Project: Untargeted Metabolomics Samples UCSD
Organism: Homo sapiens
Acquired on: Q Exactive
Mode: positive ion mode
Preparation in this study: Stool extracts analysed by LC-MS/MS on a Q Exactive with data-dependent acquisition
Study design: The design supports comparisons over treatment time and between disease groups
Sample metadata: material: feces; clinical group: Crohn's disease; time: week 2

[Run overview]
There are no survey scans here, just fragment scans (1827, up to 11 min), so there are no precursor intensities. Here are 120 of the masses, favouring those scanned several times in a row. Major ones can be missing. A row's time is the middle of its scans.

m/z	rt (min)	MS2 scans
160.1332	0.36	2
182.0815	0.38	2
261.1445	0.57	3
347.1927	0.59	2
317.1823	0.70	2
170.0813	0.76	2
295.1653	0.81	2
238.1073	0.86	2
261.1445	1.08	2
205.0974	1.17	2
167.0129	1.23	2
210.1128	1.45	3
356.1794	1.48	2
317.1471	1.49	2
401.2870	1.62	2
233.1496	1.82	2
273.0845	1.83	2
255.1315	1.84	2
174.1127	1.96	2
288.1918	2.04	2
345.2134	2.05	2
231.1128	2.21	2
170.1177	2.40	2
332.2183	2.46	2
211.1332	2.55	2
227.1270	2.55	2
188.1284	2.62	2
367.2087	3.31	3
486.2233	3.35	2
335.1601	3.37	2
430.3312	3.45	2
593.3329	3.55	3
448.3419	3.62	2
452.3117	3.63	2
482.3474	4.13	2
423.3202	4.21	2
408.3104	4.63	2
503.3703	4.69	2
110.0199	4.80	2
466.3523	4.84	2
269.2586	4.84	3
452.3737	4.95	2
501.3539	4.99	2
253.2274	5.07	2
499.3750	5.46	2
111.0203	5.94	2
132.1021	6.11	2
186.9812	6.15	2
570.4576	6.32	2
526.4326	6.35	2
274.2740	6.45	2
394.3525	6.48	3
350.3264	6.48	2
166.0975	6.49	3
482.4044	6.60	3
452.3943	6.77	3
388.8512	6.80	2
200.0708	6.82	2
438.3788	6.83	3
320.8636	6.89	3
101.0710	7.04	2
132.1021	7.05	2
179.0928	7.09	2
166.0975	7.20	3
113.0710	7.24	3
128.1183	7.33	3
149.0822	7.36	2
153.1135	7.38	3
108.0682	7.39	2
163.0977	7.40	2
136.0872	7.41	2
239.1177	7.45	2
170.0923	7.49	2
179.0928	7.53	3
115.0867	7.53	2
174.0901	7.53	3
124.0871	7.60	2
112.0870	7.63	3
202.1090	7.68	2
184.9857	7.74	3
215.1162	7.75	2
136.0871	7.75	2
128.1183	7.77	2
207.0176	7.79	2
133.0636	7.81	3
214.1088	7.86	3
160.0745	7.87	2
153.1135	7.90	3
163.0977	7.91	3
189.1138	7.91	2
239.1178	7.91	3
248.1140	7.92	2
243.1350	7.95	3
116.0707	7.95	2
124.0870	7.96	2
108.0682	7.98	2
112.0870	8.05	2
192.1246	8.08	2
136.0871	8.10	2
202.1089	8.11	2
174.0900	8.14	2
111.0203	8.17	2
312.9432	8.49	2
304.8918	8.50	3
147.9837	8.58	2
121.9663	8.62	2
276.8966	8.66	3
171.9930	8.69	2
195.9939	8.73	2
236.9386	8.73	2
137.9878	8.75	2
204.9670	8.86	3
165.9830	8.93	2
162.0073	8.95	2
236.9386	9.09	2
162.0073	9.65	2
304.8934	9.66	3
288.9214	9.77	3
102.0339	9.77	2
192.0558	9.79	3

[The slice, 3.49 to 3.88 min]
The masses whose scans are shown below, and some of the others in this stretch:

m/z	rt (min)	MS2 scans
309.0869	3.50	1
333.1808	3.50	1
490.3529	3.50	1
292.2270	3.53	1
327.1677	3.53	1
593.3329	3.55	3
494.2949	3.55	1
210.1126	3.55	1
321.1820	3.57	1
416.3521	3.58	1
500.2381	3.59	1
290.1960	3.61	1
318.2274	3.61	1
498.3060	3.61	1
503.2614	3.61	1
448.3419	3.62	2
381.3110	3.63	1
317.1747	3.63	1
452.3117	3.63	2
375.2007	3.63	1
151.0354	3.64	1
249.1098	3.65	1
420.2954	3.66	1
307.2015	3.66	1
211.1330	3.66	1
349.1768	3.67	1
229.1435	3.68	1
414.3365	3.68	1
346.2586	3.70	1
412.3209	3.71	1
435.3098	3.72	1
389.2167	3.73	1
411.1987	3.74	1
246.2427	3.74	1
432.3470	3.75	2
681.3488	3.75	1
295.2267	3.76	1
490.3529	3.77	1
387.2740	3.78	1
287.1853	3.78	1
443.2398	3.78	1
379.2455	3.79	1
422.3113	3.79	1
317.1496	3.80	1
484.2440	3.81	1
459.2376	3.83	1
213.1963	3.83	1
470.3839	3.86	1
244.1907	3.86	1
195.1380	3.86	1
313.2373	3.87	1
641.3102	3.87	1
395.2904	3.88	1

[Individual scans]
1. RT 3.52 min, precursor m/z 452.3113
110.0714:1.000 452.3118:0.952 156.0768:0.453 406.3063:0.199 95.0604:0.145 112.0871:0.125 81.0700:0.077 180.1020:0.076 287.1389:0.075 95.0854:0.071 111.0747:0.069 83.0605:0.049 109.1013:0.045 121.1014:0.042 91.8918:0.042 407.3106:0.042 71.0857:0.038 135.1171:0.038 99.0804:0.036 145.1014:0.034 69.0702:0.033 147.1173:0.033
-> C24H42N3O5+; most likely C24H41N3O5 as [M+H]+. No structure assigned. Confidence 0.88.
Annotated peaks: 81.0700 C6H9+; 83.0605 C4H7N2+; 95.0604 C5H7N2+; 95.0854 C7H11+; 109.1013 C8H13+; 110.0714 C5H8N3+; 112.0871 C5H10N3+; 121.1014 C9H13+; 156.0768 C6H10N3O2+; 180.1020 C10H14NO2+; 406.3063 C23H40N3O3+ loss of CH2O2; 452.3118 C24H42N3O5+ precursor
Structure candidates for C24H41N3O5 [M+H]+, most likely first: 0.09 O=C(O)CCCCCCCCCCCCCCCCC(=O)NC(Cc1cnc[nH]1)C(=O)O (in silico); 0.05 O=C(CCCCCCCC1OC1CCCCCCCCO)NC(Cc1cnc[nH]1)C(=O)O (in silico); 0.86 other

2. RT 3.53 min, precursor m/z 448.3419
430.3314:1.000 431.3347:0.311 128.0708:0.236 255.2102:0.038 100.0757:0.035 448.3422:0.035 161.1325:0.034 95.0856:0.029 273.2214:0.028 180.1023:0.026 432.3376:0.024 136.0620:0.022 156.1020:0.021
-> Ion formula C27H46NO4+; adduct and structure open. Confidence 1.00.
Annotated peaks: 128.0708 C6H10NO2+; 430.3314 C27H44NO3+ loss of H2O; 448.3422 C27H46NO4+ precursor

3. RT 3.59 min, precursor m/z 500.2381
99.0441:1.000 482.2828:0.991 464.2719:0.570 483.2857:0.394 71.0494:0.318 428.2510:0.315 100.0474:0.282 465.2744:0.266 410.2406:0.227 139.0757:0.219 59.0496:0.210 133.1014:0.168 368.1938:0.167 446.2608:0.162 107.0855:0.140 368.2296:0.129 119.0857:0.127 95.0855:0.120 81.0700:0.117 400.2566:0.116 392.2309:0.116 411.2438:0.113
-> Best ion formula, uncertain: C26H34N3O7+. This scan alone may not settle the call.

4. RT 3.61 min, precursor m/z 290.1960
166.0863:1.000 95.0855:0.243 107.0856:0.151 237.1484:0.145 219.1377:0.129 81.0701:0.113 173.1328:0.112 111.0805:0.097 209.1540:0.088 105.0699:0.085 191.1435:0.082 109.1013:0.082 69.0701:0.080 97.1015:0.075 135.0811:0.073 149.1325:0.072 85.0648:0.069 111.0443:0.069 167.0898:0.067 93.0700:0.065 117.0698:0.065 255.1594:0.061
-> Ion formula C14H28NO5+; adduct and structure open. This scan alone may not settle the call. Much of the strong signal is not assigned to this ion.

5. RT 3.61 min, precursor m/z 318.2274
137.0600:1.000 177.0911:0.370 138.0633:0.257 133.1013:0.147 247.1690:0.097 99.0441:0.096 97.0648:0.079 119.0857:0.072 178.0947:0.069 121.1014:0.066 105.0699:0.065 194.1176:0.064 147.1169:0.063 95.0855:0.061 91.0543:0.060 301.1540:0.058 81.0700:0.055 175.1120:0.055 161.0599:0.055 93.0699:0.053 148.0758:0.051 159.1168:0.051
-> Best ion formula, uncertain: C16H32NO5+. Another ion of the same compound would help confirm this. Confidence 0.76.
Annotated peaks: 81.0700 C6H9+; 91.0543 C7H7+; 93.0699 C7H9+; 95.0855 C7H11+; 97.0648 C6H9O+; 99.0441 C5H7O2+; 105.0699 C8H9+; 119.0857 C9H11+; 121.1014 C9H13+; 133.1013 C10H13+; 137.0600 C8H9O2+; 147.1169 C11H15+; 148.0758 C9H10NO+; 159.1168 C12H15+; 161.0599 C10H9O2+; 247.1690 C16H23O2+

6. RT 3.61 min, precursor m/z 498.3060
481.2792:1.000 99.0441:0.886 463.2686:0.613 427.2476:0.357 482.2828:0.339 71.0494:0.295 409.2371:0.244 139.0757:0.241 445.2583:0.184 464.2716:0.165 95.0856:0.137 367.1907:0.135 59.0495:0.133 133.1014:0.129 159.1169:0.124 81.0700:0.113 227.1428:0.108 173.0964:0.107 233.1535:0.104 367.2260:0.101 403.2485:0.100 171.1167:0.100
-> C26H44NO8+; most likely C26H40O8 as [M+NH4]+. No structure assigned. Confidence 0.87.
Annotated peaks: 59.0495 C3H7O+; 71.0494 C4H7O+; 81.0700 C6H9+; 95.0856 C7H11+; 99.0441 C5H7O2+; 133.1014 C10H13+; 139.0757 C8H11O2+; 159.1169 C12H15+; 171.1167 C13H15+; 173.0964 C12H13O+; 227.1428 C16H19O+; 233.1535 C15H21O2+; 367.1907 C23H27O4+; 367.2260 C24H31O3+; 403.2485 C24H35O5+; 409.2371 C26H33O4+; 427.2476 C26H35O5+; 445.2583 C26H37O6+ loss of 2 H2O + NH3; 463.2686 C26H39O7+ loss of H2O + NH3; 481.2792 C26H41O8+ loss of NH3

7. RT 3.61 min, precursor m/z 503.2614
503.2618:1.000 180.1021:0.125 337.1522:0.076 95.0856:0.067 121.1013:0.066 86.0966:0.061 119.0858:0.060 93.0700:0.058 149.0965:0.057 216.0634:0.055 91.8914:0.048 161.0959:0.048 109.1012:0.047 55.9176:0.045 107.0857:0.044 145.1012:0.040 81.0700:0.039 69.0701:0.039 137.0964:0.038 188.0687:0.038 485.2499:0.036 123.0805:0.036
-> Comes out with scan 6, and the two masses fit one molecule, C26H40O8, as [M+NH4]+ there and [M+Na]+ here. From this scan alone: Low-mass fragments fit 149.0965 C10H13O+, 145.1012 C11H13+, 137.0964 C9H13O+, 123.0805 C8H11O+, 121.1013 C9H13+, 119.0858 C9H11+, 109.1012 C8H13+, 107.0857 C8H11+, 95.0856 C7H11+, 93.0700 C7H9+, 86.0966 C5H12N+, 81.0700 C6H9+, 69.0701 C5H9+. Often a marker: 86.0966 (leucine or isoleucine immonium); isomers are possible. Ranked ion formulas (unconfirmed): C23H39N2O10+ 0.17. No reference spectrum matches.

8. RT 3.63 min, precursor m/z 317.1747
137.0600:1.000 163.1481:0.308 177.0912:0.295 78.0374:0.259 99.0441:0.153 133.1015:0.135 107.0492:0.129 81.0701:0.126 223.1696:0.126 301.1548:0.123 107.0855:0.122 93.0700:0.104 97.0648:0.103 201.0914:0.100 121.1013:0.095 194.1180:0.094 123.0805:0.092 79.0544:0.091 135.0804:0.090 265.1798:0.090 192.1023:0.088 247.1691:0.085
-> C19H25O4+; most likely C19H24O4 as [M+H]+. No structure assigned. Confidence 0.91.
Annotated peaks: 79.0544 C6H7+; 81.0701 C6H9+; 93.0700 C7H9+; 97.0648 C6H9O+; 99.0441 C5H7O2+; 107.0492 C7H7O+; 107.0855 C8H11+; 121.1013 C9H13+; 123.0805 C8H11O+; 133.1015 C10H13+; 135.0804 C9H11O+; 137.0600 C8H9O2+; 163.1481 C12H19+; 177.0912 C11H13O2+; 201.0914 C13H13O2+; 247.1691 C16H23O2+ loss of C3H2O2
Structure candidates for C19H24O4 [M+H]+, most likely first: 0.06 COc1cc(CCC(=O)C=CC2CCC=CC2CO)ccc1O; 0.05 3,4-dihydroxy-9,10-secoandrosta-1,3,5(10)-triene-9,17-dione, Cc1ccc(O)c(O)c1CCC1C(=O)CCC2(C)C(=O)CCC12; 0.89 other

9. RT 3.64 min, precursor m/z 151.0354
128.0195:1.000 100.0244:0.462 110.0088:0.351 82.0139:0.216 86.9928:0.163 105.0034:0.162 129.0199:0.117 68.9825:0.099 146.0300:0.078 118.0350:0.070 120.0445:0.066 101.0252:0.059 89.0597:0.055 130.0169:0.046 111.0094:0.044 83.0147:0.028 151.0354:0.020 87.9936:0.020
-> Likely magnesium adduct ion: MgC5H7N2O2+. Confidence 0.79.

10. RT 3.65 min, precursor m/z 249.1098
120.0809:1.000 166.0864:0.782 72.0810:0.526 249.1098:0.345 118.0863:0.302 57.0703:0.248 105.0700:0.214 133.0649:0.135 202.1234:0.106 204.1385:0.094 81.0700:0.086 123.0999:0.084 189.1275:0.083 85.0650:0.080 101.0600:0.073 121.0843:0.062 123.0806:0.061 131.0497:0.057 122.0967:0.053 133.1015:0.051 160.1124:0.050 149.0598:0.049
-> Low-mass fragments fit 133.1015 C10H13+, 123.0806 C8H11O+, 120.0809 C8H10N+, 118.0863 C5H12NO2+, 105.0700 C8H9+, 101.0600 C5H9O2+, 85.0650 C5H9O+, 81.0700 C6H9+, 72.0810 C4H10N+, 57.0703 C4H9+. Often a marker: 120.0809 (phenylalanine immonium); isomers are possible. No formula scored well. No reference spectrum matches.

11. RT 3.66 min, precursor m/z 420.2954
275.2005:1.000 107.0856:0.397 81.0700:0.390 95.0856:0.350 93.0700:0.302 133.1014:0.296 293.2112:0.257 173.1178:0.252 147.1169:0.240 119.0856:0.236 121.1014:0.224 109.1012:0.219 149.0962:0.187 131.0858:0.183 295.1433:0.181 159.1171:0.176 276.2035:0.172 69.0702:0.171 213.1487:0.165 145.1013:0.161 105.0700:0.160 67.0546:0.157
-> A weak lead: MG 18:2;O3, C21H38O7, [M+NH4]+. Confidence 0.70.
Annotated peaks: 67.0546 C5H7+; 69.0702 C5H9+; 81.0700 C6H9+; 93.0700 C7H9+; 95.0856 C7H11+; 105.0700 C8H9+; 107.0856 C8H11+; 109.1012 C8H13+; 119.0856 C9H11+; 121.1014 C9H13+; 131.0858 C10H11+; 133.1014 C10H13+; 145.1013 C11H13+; 147.1169 C11H15+; 149.0962 C10H13O+; 159.1171 C12H15+; 173.1178 C9H17O3+; 213.1487 C12H21O3+; 275.2005 C18H27O2+; 293.2112 C18H29O3+

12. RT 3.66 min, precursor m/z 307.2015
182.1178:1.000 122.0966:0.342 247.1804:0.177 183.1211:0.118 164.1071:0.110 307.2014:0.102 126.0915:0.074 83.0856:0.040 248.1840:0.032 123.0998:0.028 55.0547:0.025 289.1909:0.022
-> Best ion formula, uncertain: C17H27N2O3+. Confidence 0.51.
Annotated peaks: 122.0966 C8H12N+; 126.0915 C7H12NO+; 164.1071 C10H14NO+; 182.1178 C10H16NO2+; 247.1804 C15H23N2O+ loss of C2H4O2; 307.2014 C17H27N2O3+ precursor

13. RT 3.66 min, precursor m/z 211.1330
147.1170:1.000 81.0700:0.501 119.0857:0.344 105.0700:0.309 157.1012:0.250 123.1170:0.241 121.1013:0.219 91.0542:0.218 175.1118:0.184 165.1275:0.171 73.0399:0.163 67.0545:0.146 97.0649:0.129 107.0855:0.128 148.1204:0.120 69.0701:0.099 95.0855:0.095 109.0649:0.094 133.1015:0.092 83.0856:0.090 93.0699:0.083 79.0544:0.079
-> A weak lead: FA 12:2;O2, C12H20O4, [M+H-H2O]+. Confidence 0.51.
Annotated peaks: 67.0545 C5H7+; 69.0701 C5H9+; 79.0544 C6H7+; 81.0700 C6H9+; 83.0856 C6H11+; 91.0542 C7H7+; 93.0699 C7H9+; 95.0855 C7H11+; 97.0649 C6H9O+; 105.0700 C8H9+; 107.0855 C8H11+; 109.0649 C7H9O+; 119.0857 C9H11+ loss of C3H8O3; 121.1013 C9H13+ loss of C3H6O3; 123.1170 C9H15+ loss of C3H4O3; 133.1015 C10H13+ loss of C2H6O3; 147.1170 C11H15+ loss of CH2O2 + H2O; 157.1012 C12H13+ loss of 3 H2O; 165.1275 C11H17O+ loss of CH2O2; 175.1118 C12H15O+ loss of 2 H2O

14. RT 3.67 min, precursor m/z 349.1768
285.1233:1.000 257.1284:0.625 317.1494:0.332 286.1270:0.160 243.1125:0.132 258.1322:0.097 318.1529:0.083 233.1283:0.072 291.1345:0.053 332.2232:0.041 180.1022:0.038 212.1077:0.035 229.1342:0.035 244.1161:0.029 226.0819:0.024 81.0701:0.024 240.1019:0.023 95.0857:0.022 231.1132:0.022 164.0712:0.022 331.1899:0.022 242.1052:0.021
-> C18H25N2O5+; most likely C18H24N2O5 as [M+H]+. No structure assigned. Confidence 0.92.
Annotated peaks: 233.1283 C13H17N2O2+; 243.1125 C14H15N2O2+; 257.1284 C15H17N2O2+ loss of C3H8O3; 285.1233 C16H17N2O3+; 291.1345 C15H19N2O4+ loss of C3H6O; 317.1494 C17H21N2O4+ loss of CH4O

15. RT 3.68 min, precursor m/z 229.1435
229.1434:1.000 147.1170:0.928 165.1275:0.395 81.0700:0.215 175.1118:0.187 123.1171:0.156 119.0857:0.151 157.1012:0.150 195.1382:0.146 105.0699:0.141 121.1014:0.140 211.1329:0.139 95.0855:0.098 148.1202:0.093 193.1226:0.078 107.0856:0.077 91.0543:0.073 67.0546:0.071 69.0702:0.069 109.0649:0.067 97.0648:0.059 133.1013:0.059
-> Elutes with scan 13, and together they fit one molecule, C12H20O4, as [M+H-H2O]+ there and [M+H]+ here. Level 3: C12H20O4 | [M+H]+ | FA 12:2;O2 or isomer. Only the carbons, unsaturation and extra oxygens of the chain are known.
Annotated peaks: 67.0546 C5H7+; 69.0702 C5H9+; 81.0700 C6H9+; 91.0543 C7H7+; 95.0855 C7H11+; 97.0648 C6H9O+; 105.0699 C8H9+; 107.0856 C8H11+; 109.0649 C7H9O+; 119.0857 C9H11+; 121.1014 C9H13+; 123.1171 C9H15+; 133.1013 C10H13+; 147.1170 C11H15+; 157.1012 C12H13+; 165.1275 C11H17O+ loss of CH2O2 + H2O; 175.1118 C12H15O+ loss of 3 H2O; 193.1226 C12H17O2+ loss of 2 H2O; 229.1434 C12H21O4+ precursor

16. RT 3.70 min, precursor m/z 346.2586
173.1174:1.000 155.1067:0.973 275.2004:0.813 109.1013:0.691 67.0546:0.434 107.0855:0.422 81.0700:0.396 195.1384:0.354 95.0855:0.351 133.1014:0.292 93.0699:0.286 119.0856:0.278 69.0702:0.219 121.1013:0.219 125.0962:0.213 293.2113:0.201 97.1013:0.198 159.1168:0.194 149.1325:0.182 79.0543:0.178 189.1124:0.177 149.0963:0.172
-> C18H36NO5+; most likely C18H32O5 as [M+NH4]+. No structure assigned. Confidence 0.98. Class: Fatty Acyls.
Annotated peaks: 67.0546 C5H7+; 69.0702 C5H9+; 79.0543 C6H7+; 81.0700 C6H9+; 93.0699 C7H9+; 95.0855 C7H11+; 97.1013 C7H13+; 107.0855 C8H11+; 109.1013 C8H13+; 119.0856 C9H11+; 121.1013 C9H13+; 125.0962 C8H13O+; 133.1014 C10H13+; 149.0963 C10H13O+; 149.1325 C11H17+; 155.1067 C9H15O2+; 159.1168 C12H15+; 173.1174 C9H17O3+; 189.1124 C9H17O4+; 275.2004 C18H27O2+; 293.2113 C18H29O3+ loss of 2 H2O + NH3

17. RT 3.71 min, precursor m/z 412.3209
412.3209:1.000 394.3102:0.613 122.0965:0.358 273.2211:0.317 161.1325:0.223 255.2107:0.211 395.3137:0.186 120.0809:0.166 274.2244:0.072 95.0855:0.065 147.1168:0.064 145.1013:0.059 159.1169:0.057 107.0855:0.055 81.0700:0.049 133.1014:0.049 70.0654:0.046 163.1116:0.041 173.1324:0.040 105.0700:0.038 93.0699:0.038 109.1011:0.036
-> Ion formula C27H42NO2+; adduct and structure open. Confidence 1.00. Class: Steroids and steroid derivatives.
Annotated peaks: 70.0654 C4H8N+; 81.0700 C6H9+; 93.0699 C7H9+; 95.0855 C7H11+; 105.0700 C8H9+; 107.0855 C8H11+; 109.1011 C8H13+; 120.0809 C8H10N+; 122.0965 C8H12N+; 133.1014 C10H13+; 145.1013 C11H13+; 147.1168 C11H15+; 159.1169 C12H15+; 161.1325 C12H17+; 163.1116 C11H15O+; 173.1324 C13H17+; 255.2107 C19H27+; 273.2211 C19H29O+; 394.3102 C27H40NO+ loss of H2O; 412.3209 C27H42NO2+ precursor

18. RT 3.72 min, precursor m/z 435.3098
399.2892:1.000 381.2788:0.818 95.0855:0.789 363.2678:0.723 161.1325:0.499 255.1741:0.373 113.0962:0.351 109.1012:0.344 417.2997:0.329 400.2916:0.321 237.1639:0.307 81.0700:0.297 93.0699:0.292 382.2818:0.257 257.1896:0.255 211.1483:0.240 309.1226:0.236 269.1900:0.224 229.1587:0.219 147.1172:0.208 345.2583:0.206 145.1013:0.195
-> Ion formula C26H43O5+; adduct and structure open. Confidence 0.95.
Annotated peaks: 81.0700 C6H9+; 93.0699 C7H9+; 95.0855 C7H11+; 109.1012 C8H13+; 113.0962 C7H13O+; 145.1013 C11H13+; 147.1172 C11H15+; 161.1325 C12H17+; 211.1483 C16H19+; 229.1587 C16H21O+; 237.1639 C18H21+; 257.1896 C18H25O+; 345.2583 C26H33+; 363.2678 C26H35O+; 381.2788 C26H37O2+ loss of 3 H2O; 399.2892 C26H39O3+ loss of 2 H2O; 417.2997 C26H41O4+ loss of H2O

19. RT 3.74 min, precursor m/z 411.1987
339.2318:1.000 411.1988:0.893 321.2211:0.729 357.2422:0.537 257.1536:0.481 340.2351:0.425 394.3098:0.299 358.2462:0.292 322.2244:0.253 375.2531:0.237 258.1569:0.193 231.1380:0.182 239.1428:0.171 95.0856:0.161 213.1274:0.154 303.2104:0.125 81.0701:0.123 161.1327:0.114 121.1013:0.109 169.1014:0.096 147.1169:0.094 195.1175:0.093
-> Ion formula C19H32NaO8+; adduct and structure open. Another ion of the same compound would help confirm this. Much of the strong signal is not assigned to this ion.

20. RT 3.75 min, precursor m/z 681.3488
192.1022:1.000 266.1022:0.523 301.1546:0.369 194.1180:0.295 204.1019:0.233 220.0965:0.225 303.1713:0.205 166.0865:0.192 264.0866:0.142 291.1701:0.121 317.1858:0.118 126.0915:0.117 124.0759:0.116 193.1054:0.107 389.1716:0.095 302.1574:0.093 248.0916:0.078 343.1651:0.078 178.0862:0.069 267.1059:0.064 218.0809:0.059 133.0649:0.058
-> Low-mass fragments fit 166.0865 C9H12NO2+, 126.0915 C7H12NO+, 124.0759 C7H10NO+. No formula scored well. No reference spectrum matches.

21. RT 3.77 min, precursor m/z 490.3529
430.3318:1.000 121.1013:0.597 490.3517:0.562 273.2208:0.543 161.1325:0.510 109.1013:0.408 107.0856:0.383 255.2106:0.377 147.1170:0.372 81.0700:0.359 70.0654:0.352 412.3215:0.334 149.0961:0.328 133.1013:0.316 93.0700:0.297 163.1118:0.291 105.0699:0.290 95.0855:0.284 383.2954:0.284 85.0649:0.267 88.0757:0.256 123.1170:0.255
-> Ion formula C29H48NO5+; adduct and structure open. This scan alone may not settle the call. Confidence 0.91.
Annotated peaks: 70.0654 C4H8N+; 81.0700 C6H9+; 85.0649 C5H9O+; 88.0757 C4H10NO+; 93.0700 C7H9+; 95.0855 C7H11+; 105.0699 C8H9+; 107.0856 C8H11+; 109.1013 C8H13+; 121.1013 C9H13+; 123.1170 C9H15+; 133.1013 C10H13+; 147.1170 C11H15+; 149.0961 C10H13O+; 161.1325 C12H17+; 163.1118 C11H15O+; 255.2106 C19H27+; 273.2208 C19H29O+; 383.2954 C26H39O2+; 412.3215 C27H42NO2+ loss of C2H6O3; 430.3318 C27H44NO3+ loss of C2H4O2; 490.3517 C29H48NO5+ precursor

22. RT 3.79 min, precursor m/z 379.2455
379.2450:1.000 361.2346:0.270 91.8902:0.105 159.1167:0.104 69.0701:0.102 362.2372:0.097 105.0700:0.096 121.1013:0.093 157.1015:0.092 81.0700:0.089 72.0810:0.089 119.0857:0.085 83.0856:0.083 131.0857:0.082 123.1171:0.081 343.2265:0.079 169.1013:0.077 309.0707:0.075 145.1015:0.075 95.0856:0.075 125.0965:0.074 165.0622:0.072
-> Best ion formula, uncertain: C20H36NaO5+. Confidence 0.55.
Annotated peaks: 69.0701 C5H9+; 81.0700 C6H9+; 83.0856 C6H11+; 95.0856 C7H11+; 105.0700 C8H9+; 119.0857 C9H11+; 121.1013 C9H13+; 123.1171 C9H15+; 125.0965 C8H13O+; 131.0857 C10H11+; 145.1015 C11H13+; 157.1015 C12H13+; 159.1167 C12H15+; 169.1013 C13H13+; 361.2346 C20H34NaO4+ loss of H2O; 379.2450 C20H36NaO5+ precursor

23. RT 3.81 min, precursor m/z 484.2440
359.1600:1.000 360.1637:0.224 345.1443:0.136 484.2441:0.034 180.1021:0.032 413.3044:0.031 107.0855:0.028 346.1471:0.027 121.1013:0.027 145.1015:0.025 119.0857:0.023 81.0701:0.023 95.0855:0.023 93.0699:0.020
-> C26H34N3O6+; most likely C26H33N3O6 as [M+H]+. No structure assigned. This scan alone may not settle the call. Confidence 0.78.
Annotated peaks: 345.1443 C18H21N2O5+; 359.1600 C19H23N2O5+; 484.2441 C26H34N3O6+ precursor

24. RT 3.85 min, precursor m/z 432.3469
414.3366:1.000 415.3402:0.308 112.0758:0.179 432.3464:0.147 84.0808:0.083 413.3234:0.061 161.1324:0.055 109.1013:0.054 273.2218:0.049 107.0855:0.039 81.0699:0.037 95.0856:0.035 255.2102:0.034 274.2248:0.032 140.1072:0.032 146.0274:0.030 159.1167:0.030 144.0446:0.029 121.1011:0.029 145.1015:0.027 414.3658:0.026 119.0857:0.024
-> [M+H]+ of C27H45NO3; a weak lead is CC1CNC2C(C)C3C(CC4C5CCC6CC(O)CCC6(C)C5CCC43C)OC2(O)C1 or something close to it. Confidence 0.51. Class: Steroids and steroid derivatives.
Annotated peaks: 84.0808 C5H10N+; 109.1013 C8H13+; 112.0758 C6H10NO+; 161.1324 C12H17+; 273.2218 C19H29O+; 414.3366 C27H44NO2+ loss of H2O; 432.3464 C27H46NO3+ precursor
Structure candidates for C27H45NO3 [M+H]+, most likely first: 0.35 CC1CNC2C(C)C3C(CC4C5CCC6CC(O)CCC6(C)C5CCC43C)OC2(O)C1; 0.06 CC1CNC2(CC1O)OC1CC3C4CCC5CC(O)CCC5(C)C4CCC3(C)C1C2C; 0.03 Peimine, CC1CCC2N(C1)CC1C3CC4C(CC(O)C5CC(O)CCC54C)C3CCC1C2(C)O; 0.56 other

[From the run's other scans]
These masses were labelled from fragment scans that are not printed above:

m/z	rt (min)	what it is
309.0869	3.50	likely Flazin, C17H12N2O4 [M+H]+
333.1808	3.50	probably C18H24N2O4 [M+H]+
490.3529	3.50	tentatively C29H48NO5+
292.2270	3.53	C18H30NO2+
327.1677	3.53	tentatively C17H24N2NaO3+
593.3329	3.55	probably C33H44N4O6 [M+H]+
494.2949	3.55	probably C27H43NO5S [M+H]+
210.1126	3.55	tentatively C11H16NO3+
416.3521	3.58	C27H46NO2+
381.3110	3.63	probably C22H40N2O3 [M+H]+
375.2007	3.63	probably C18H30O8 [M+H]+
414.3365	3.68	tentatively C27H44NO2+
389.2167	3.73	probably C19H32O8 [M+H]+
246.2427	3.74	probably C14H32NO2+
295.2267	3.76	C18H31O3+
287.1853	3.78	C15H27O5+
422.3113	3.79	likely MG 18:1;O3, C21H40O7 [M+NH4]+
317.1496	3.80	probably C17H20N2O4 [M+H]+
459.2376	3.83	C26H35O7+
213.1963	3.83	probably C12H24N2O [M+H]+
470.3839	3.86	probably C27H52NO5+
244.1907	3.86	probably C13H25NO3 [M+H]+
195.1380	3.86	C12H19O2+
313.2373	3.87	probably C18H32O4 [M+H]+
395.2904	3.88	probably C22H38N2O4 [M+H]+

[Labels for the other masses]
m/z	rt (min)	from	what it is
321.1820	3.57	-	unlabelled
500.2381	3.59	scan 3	tentatively C26H34N3O7+
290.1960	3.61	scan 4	probably C14H28NO5+ (the spectrum may be mixed)
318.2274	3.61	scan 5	tentatively C16H32NO5+
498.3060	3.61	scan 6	probably C26H40O8 [M+NH4]+
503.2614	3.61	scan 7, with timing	probably [M+Na]+ of the molecule that gives 498.3060 (C26H40O8)
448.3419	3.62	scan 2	C27H46NO4+
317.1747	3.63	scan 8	probably C19H24O4 [M+H]+
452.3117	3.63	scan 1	probably C24H41N3O5 [M+H]+
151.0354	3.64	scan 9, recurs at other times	probably a magnesium adduct ion (perhaps background, or a peak's tail)
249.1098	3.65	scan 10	unlabelled
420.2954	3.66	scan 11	tentatively MG 18:2;O3, C21H38O7 [M+NH4]+
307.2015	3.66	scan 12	tentatively C17H27N2O3+
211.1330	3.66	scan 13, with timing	probably [M+H-H2O]+ of the molecule that gives 229.1435 (tentatively FA 12:2;O2 or an isomer)
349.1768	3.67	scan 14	probably C18H24N2O5 [M+H]+
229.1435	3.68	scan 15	tentatively FA 12:2;O2 or an isomer, C12H20O4 [M+H]+
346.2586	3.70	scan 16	probably C18H32O5 [M+NH4]+
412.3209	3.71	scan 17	C27H42NO2+
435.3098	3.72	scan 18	C26H43O5+
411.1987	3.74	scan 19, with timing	probably [M+Na]+ of the molecule that gives 389.2167 (C19H32O8)
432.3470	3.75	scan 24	tentatively CC1CNC2C(C)C3C(CC4C5CCC6CC(O)CCC6(C)C5CCC43C)OC2(O)C1 or an isomer, C27H45NO3 [M+H]+
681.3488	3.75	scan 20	unlabelled
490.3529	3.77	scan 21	probably C29H48NO5+
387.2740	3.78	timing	probably [M+H-H2O]+ of the molecule that gives 422.3113 (likely MG 18:1;O3)
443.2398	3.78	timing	probably [M+K]+ of the molecule that gives 422.3113 (likely MG 18:1;O3)
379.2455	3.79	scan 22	tentatively C20H36NaO5+
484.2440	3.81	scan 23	probably C26H33N3O6 [M+H]+
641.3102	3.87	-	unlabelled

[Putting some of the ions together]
- At 3.61 min, 2 masses probably come from one molecule, C26H40O8: 498.3060 [M+NH4]+ and 503.2614 [M+Na]+.
- At 3.68 min, 2 masses probably come from one molecule, tentatively FA 12:2;O2 or an isomer (C12H20O4): 229.1435 [M+H]+ and 211.1330 [M+H-H2O]+.
- At 3.73 min, 2 masses probably come from one molecule, C19H32O8: 389.2167 [M+H]+ and 411.1987 [M+Na]+.
- At 3.79 min, 3 masses probably come from one molecule, likely MG 18:1;O3 (C21H40O7): 422.3113 [M+NH4]+, 443.2398 [M+K]+ and 387.2740 [M+H-H2O]+.